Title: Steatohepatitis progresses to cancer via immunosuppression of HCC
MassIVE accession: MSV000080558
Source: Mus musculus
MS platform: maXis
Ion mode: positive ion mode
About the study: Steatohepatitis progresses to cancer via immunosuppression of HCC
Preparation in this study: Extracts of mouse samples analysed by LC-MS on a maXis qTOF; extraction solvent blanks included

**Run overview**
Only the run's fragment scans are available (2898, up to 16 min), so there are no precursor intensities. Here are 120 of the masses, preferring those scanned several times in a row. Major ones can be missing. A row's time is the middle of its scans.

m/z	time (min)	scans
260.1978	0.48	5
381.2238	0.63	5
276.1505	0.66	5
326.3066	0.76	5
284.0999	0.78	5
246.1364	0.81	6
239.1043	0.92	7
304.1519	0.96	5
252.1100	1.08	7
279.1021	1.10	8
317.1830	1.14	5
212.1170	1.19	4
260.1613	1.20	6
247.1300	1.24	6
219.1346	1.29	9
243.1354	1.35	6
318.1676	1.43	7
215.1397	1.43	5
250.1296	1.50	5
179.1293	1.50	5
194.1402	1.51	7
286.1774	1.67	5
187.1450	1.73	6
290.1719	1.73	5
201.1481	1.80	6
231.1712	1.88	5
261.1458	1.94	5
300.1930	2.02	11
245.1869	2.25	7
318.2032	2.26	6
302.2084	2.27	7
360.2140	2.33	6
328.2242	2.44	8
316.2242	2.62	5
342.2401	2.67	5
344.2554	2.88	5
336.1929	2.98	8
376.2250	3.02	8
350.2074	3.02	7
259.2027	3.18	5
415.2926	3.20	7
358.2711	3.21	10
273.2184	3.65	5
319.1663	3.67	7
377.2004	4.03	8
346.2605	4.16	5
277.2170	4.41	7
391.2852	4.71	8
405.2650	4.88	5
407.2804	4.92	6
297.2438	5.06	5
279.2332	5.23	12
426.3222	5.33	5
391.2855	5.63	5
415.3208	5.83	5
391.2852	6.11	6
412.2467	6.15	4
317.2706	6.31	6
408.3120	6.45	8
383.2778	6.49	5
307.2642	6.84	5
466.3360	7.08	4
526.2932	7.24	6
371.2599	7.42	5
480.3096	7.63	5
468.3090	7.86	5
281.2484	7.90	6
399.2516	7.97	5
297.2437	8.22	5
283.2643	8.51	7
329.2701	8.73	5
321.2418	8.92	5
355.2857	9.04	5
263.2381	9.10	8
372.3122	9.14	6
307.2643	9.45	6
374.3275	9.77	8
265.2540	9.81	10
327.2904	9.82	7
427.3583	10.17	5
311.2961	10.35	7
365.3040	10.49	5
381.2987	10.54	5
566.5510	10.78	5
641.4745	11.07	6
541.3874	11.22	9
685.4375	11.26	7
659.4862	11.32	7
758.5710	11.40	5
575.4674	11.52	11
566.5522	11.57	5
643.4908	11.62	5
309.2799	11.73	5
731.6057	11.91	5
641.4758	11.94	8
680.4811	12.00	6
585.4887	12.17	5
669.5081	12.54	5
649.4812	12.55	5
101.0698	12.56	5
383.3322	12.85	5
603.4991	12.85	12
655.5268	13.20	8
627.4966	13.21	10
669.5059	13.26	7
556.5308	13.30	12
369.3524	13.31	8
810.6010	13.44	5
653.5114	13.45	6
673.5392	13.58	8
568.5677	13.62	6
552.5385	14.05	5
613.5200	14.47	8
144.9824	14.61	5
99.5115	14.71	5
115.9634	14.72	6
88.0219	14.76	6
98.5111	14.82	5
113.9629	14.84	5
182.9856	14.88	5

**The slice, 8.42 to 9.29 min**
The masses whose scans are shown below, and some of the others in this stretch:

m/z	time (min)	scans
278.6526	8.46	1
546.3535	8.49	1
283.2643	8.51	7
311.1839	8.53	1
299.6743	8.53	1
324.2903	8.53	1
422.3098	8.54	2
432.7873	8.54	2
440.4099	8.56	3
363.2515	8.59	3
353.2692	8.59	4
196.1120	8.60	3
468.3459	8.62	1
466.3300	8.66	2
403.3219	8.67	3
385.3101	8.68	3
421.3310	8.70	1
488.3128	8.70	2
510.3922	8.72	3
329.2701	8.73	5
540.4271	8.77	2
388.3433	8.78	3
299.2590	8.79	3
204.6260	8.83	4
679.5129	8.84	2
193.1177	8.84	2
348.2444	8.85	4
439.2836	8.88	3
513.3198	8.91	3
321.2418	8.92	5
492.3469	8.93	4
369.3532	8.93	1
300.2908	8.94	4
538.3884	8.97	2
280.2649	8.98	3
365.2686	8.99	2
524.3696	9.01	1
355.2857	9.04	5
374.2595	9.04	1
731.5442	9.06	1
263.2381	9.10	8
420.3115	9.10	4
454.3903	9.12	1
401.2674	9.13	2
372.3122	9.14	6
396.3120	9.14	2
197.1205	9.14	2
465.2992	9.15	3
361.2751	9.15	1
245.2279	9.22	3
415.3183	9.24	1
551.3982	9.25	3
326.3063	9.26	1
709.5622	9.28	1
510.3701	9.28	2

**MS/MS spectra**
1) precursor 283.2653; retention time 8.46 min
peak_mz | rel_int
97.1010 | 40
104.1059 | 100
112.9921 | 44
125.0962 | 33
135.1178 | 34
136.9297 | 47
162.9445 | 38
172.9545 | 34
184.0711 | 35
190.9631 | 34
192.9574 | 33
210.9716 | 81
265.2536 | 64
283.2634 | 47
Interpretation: Mass differences fit H2O to 265.2536. No formula scored well. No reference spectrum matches.

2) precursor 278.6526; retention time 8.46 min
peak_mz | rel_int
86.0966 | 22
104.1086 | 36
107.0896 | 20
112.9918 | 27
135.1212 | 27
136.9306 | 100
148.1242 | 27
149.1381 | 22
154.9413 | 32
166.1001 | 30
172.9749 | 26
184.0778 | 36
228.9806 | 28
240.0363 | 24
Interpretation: No formula scored well. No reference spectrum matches.

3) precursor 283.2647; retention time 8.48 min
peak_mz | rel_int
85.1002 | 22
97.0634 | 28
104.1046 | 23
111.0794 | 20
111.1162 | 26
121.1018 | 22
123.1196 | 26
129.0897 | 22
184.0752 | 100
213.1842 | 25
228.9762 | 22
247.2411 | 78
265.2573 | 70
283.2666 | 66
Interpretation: No formula scored well. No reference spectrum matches.

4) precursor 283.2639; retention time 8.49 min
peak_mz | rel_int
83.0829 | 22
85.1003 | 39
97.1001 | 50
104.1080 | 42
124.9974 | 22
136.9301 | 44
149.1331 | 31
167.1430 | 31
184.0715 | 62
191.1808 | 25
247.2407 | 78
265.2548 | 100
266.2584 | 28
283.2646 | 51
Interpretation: Mass differences fit 2 H2O to 247.2407. By mass alone: 167.1430 C11H19O+, 85.1003 C6H13+. No formula scored well. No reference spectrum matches.

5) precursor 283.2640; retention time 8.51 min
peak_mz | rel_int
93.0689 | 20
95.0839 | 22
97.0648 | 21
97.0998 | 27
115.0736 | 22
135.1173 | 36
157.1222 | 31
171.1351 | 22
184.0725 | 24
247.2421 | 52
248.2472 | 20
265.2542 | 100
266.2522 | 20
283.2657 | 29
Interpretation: Ion formula C18H35O2+; adduct and structure open.

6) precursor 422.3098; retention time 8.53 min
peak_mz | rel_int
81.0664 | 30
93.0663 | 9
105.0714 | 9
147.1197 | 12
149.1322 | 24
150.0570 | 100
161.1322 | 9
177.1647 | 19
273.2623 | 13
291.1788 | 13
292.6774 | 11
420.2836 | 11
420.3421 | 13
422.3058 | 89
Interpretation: By mass alone: 161.1322 C12H17+, 149.1322 C11H17+. No formula scored well. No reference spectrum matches.

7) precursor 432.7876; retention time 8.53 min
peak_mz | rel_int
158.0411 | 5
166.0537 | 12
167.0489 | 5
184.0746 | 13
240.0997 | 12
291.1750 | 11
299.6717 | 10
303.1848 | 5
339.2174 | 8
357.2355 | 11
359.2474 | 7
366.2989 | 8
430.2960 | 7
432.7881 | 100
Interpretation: No formula scored well. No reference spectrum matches.

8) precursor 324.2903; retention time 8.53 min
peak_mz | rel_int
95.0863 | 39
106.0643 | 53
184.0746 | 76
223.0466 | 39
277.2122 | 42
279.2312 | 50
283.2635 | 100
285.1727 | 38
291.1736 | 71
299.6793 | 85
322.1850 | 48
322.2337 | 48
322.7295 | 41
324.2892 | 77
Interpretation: Mass differences fit C2H7N to 279.2312. By mass alone: 106.0643 C7H8N+. No formula scored well. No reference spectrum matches.

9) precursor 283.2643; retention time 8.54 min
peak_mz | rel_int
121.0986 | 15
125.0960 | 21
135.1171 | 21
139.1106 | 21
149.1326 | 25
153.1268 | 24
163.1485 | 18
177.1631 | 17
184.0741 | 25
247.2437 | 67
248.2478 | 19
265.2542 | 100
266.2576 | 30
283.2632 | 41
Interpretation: Ion formula C18H35O2+; adduct and structure open.

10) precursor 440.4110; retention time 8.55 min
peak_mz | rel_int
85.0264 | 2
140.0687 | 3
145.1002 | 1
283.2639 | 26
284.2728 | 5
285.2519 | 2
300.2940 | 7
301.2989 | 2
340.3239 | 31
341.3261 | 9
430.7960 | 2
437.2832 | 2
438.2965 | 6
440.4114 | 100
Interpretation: Tentative composition C27H54NO3+. A better scan would help confirm this.

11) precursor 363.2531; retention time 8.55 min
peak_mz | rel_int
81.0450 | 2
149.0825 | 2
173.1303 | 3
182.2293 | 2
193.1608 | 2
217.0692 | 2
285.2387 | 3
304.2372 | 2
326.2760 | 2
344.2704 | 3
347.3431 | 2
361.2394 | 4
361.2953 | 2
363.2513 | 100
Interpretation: Tentative composition C22H35O4+. A better scan would help confirm this.

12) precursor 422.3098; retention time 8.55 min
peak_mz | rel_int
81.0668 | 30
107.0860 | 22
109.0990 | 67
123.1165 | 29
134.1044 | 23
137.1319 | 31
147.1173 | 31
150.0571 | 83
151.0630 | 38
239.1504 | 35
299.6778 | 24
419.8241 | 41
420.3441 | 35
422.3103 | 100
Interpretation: By mass alone: 147.1173 C11H15+, 137.1319 C10H17+, 123.1165 C9H15+, 107.0860 C8H11+. No formula scored well. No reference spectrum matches.

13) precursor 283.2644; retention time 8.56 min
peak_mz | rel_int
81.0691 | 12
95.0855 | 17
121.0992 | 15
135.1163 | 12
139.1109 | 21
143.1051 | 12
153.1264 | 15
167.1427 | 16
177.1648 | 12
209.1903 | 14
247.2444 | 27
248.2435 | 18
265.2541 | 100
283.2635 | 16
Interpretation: Ion formula C18H35O2+; adduct and structure open.

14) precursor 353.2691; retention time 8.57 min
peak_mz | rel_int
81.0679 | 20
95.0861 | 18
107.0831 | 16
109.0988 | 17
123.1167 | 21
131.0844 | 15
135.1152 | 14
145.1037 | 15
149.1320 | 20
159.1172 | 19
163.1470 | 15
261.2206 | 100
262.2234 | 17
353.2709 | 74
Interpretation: Ranked ion formulas (unconfirmed): C21H37O4+ 0.68. If right, neutral C21H36O4, [M+H]+. Under C21H37O4+: fragment formulas: 261.2206 C18H29O+, 163.1470 C12H19+, 159.1172 C12H15+, 149.1320 C11H17+, 131.0844 C10H11+, 123.1167 C9H15+, 95.0861 C7H11+. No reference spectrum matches.

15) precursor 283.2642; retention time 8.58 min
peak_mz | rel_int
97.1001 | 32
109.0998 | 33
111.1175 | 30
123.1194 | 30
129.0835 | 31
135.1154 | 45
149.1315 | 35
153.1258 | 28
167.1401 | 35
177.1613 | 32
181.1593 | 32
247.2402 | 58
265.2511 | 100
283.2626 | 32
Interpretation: Ion formula C18H35O2+; adduct and structure open. A better scan would help confirm this.

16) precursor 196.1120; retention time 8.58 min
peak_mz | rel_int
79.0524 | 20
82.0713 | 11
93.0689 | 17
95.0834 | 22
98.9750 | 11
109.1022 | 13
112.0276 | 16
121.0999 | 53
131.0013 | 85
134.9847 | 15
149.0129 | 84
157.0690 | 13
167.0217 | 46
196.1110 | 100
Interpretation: Tentative composition C14H14N+. May be an in-source fragment. Much of the strong signal is not assigned to this ion.

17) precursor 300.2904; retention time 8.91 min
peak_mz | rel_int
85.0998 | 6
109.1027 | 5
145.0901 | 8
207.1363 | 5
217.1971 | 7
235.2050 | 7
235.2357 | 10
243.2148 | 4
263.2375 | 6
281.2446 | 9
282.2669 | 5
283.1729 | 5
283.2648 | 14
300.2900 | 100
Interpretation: Tentative composition C18H38NO2+.

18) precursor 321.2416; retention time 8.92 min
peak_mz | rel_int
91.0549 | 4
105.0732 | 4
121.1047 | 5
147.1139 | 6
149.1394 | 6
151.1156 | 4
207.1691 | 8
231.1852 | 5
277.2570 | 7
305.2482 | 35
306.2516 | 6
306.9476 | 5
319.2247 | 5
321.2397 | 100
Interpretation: Tentative composition C20H33O3+. A better scan would help confirm this.

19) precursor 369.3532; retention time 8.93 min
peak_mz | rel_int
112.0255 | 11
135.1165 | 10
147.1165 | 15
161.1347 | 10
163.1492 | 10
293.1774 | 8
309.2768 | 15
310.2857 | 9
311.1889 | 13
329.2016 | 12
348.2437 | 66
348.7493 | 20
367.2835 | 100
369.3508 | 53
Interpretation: Tentative composition C27H45+. A better scan would help confirm this. Much of the strong signal is not assigned to this ion.

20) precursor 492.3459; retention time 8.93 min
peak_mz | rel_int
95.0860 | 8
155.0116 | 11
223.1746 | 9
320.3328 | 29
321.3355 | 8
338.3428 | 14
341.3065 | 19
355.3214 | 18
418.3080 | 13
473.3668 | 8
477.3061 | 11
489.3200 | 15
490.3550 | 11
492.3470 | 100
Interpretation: By mass alone: 95.0860 C7H11+. No formula scored well. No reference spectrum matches.

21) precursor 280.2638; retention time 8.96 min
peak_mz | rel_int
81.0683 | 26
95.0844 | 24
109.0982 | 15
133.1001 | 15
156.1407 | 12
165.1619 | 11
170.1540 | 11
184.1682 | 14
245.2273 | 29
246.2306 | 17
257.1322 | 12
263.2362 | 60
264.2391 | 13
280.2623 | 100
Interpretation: A weak lead: FA 18:2 amide, C18H33NO, [M+H]+.

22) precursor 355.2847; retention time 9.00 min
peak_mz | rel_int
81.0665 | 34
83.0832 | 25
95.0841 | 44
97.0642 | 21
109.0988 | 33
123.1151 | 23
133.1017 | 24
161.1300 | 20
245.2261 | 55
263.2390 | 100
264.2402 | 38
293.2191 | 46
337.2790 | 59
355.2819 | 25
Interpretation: Ion formula C21H39O4+; adduct and structure open.

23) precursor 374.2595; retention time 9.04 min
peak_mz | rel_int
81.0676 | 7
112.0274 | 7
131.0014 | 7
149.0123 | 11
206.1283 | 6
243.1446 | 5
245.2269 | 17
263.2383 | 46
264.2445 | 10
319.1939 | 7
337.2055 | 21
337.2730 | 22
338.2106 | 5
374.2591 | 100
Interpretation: No formula scored well. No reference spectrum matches.

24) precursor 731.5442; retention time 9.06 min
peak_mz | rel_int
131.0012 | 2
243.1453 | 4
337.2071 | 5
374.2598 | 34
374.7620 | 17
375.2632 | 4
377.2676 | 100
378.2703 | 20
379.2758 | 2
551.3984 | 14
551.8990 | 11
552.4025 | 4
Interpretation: Ion formula C42H76NaO8+; adduct and structure open. A better scan would help confirm this. Confidence 0.92.
Peaks: 374.2598 = C27H34O+•; 377.2676 = C23H37O4+

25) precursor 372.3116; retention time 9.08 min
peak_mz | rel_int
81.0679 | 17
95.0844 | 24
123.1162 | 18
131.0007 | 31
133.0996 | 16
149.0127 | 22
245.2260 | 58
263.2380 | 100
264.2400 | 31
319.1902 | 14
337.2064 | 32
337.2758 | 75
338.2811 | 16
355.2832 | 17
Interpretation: Ion formula C21H42NO4+; adduct and structure open. A better scan would help confirm this.

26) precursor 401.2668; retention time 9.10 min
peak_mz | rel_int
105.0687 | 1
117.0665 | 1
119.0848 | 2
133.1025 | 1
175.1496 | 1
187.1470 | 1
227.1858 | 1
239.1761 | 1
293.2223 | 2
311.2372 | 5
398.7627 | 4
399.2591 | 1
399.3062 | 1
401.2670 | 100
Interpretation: Tentative composition C23H38NaO4+.

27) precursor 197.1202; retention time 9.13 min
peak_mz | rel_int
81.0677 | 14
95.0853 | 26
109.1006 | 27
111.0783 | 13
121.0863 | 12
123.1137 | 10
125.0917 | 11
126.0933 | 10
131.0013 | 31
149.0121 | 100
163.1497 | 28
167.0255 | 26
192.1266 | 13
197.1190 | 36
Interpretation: By mass alone: 121.0863 C5H13O3+. No formula scored well. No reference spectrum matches.

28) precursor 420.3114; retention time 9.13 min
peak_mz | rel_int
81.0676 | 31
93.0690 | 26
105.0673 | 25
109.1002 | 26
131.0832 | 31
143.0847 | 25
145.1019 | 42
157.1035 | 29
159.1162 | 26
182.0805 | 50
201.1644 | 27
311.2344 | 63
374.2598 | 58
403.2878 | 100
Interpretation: Tentative composition C25H42NO4+.

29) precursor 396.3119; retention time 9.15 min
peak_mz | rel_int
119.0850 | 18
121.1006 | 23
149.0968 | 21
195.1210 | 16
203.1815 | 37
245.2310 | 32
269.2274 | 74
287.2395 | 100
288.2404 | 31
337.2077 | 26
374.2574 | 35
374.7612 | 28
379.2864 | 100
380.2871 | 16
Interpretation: Ion formula C23H42NO4+; adduct and structure open. A better scan would help confirm this.

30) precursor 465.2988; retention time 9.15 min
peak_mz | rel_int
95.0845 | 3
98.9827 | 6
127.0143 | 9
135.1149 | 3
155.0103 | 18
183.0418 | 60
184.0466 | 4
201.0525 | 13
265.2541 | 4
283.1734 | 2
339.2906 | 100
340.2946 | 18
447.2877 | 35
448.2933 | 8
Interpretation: C23H46O7P+; most likely C23H45O7P as [M+H]+. No structure assigned. A better scan would help confirm this. Confidence 0.74.
Peaks: 127.0143 = C2H8O4P+; 155.0103 = C3H8O5P+; 183.0418 = C5H12O5P+; 201.0525 = C5H14O6P+; 447.2877 = C23H44O6P+ (H2O lost)
Structure candidates for C23H45O7P [M+H]+, most likely first: CCCCCCCCC=CCCCCCCCC(=O)OCC(O)COP(=O)(O)OCC, p=0.27; CCCCCCCCC=CCCCCCCCC(=O)OCC(O)COP(=O)(OC)OC, p=0.12; CCCCCCCCCCCCCCCC=CC(=O)OCC(O)COP(=O)(O)OCC, p=0.03; none of these, p=0.58

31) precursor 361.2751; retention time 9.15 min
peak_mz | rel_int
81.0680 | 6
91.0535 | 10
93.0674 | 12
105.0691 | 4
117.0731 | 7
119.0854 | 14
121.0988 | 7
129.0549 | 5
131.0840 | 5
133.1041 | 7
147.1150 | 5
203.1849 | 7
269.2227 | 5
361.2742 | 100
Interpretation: Ion formula C23H37O3+; adduct and structure open.

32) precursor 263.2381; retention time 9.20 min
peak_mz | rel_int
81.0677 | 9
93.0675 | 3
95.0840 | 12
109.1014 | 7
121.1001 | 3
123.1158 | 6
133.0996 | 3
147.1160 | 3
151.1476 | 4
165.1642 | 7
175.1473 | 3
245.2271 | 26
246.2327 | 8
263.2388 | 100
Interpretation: Mass differences fit H2O to 245.2271. By mass alone: 165.1642 C12H21+, 151.1476 C11H19+, 147.1160 C11H15+, 109.1014 C8H13+. No formula scored well. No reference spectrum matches.

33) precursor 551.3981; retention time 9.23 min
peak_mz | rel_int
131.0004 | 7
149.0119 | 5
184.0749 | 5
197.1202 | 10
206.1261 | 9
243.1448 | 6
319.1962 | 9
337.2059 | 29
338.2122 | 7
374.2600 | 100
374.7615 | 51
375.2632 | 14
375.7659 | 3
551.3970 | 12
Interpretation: Tentative composition C31H56N2O4P+. This ion alone may not settle the call. Confidence 0.86.
Peaks: 184.0749 = C12H10NO+; 551.3970 = C31H56N2O4P+ (precursor)

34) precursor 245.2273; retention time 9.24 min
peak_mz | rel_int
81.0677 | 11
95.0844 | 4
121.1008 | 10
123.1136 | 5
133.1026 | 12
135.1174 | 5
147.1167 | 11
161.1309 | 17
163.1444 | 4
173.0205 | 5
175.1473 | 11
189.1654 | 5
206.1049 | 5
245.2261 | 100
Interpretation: Ion formula C18H29+; adduct and structure open. A better scan would help confirm this.

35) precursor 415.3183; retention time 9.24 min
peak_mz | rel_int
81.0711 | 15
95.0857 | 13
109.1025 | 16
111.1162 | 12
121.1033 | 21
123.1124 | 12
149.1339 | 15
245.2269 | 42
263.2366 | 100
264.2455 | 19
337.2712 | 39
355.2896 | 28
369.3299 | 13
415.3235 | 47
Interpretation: Mass differences fit C6H6 to 337.2712. By mass alone: 111.1162 C8H15+, 95.0857 C7H11+. No formula scored well. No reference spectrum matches.

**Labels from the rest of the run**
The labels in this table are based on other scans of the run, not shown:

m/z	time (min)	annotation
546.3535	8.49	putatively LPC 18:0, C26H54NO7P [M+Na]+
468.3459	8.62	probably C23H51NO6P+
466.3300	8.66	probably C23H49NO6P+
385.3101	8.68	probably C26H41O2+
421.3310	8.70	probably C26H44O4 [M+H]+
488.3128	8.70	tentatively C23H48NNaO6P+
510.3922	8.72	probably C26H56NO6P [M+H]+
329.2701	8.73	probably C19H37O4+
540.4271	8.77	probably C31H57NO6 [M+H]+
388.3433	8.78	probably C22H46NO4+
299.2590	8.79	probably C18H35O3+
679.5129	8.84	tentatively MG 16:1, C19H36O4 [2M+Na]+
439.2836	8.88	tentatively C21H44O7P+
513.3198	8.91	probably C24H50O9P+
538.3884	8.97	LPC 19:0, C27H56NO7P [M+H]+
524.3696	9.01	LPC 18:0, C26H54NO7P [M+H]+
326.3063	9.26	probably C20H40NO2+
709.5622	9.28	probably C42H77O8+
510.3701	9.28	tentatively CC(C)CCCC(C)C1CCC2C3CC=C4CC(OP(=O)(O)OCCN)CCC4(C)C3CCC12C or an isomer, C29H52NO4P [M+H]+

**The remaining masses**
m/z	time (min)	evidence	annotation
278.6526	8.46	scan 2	no label
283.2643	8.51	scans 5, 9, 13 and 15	probably C18H35O2+
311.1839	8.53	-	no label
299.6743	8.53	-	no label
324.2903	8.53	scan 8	no label
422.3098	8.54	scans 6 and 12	no label
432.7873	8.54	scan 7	no label
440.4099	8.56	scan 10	tentatively C27H54NO3+
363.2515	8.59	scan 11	tentatively C22H35O4+
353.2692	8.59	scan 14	no label
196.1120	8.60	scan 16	tentatively C14H14N+ (the spectrum may be mixed)
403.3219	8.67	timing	probably [M+H-H2O]+ of the molecule that gives 421.3310 (C26H44O4)
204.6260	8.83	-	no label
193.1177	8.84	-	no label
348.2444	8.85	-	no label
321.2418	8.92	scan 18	tentatively C20H33O3+
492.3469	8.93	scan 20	no label
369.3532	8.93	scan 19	tentatively C27H45+ (the spectrum may be mixed)
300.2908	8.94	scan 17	tentatively C18H38NO2+
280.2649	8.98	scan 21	tentatively FA 18:2 amide, C18H33NO [M+H]+
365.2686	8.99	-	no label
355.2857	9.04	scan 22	probably C21H39O4+
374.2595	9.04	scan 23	no label
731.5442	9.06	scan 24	probably C42H76NaO8+
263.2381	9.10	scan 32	no label
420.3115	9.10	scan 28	tentatively C25H42NO4+
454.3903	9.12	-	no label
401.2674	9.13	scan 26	tentatively C23H38NaO4+
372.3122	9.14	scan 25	probably C21H42NO4+
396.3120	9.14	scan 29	probably C23H42NO4+
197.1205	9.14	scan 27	no label
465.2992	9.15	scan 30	probably C23H45O7P [M+H]+
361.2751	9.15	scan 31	probably C23H37O3+
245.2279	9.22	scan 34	probably C18H29+
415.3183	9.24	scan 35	no label
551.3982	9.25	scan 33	tentatively C31H56N2O4P+

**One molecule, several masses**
- At 8.70 min, 2 masses probably come from one molecule, C26H44O4: 421.3310 [M+H]+ and 403.3219 [M+H-H2O]+.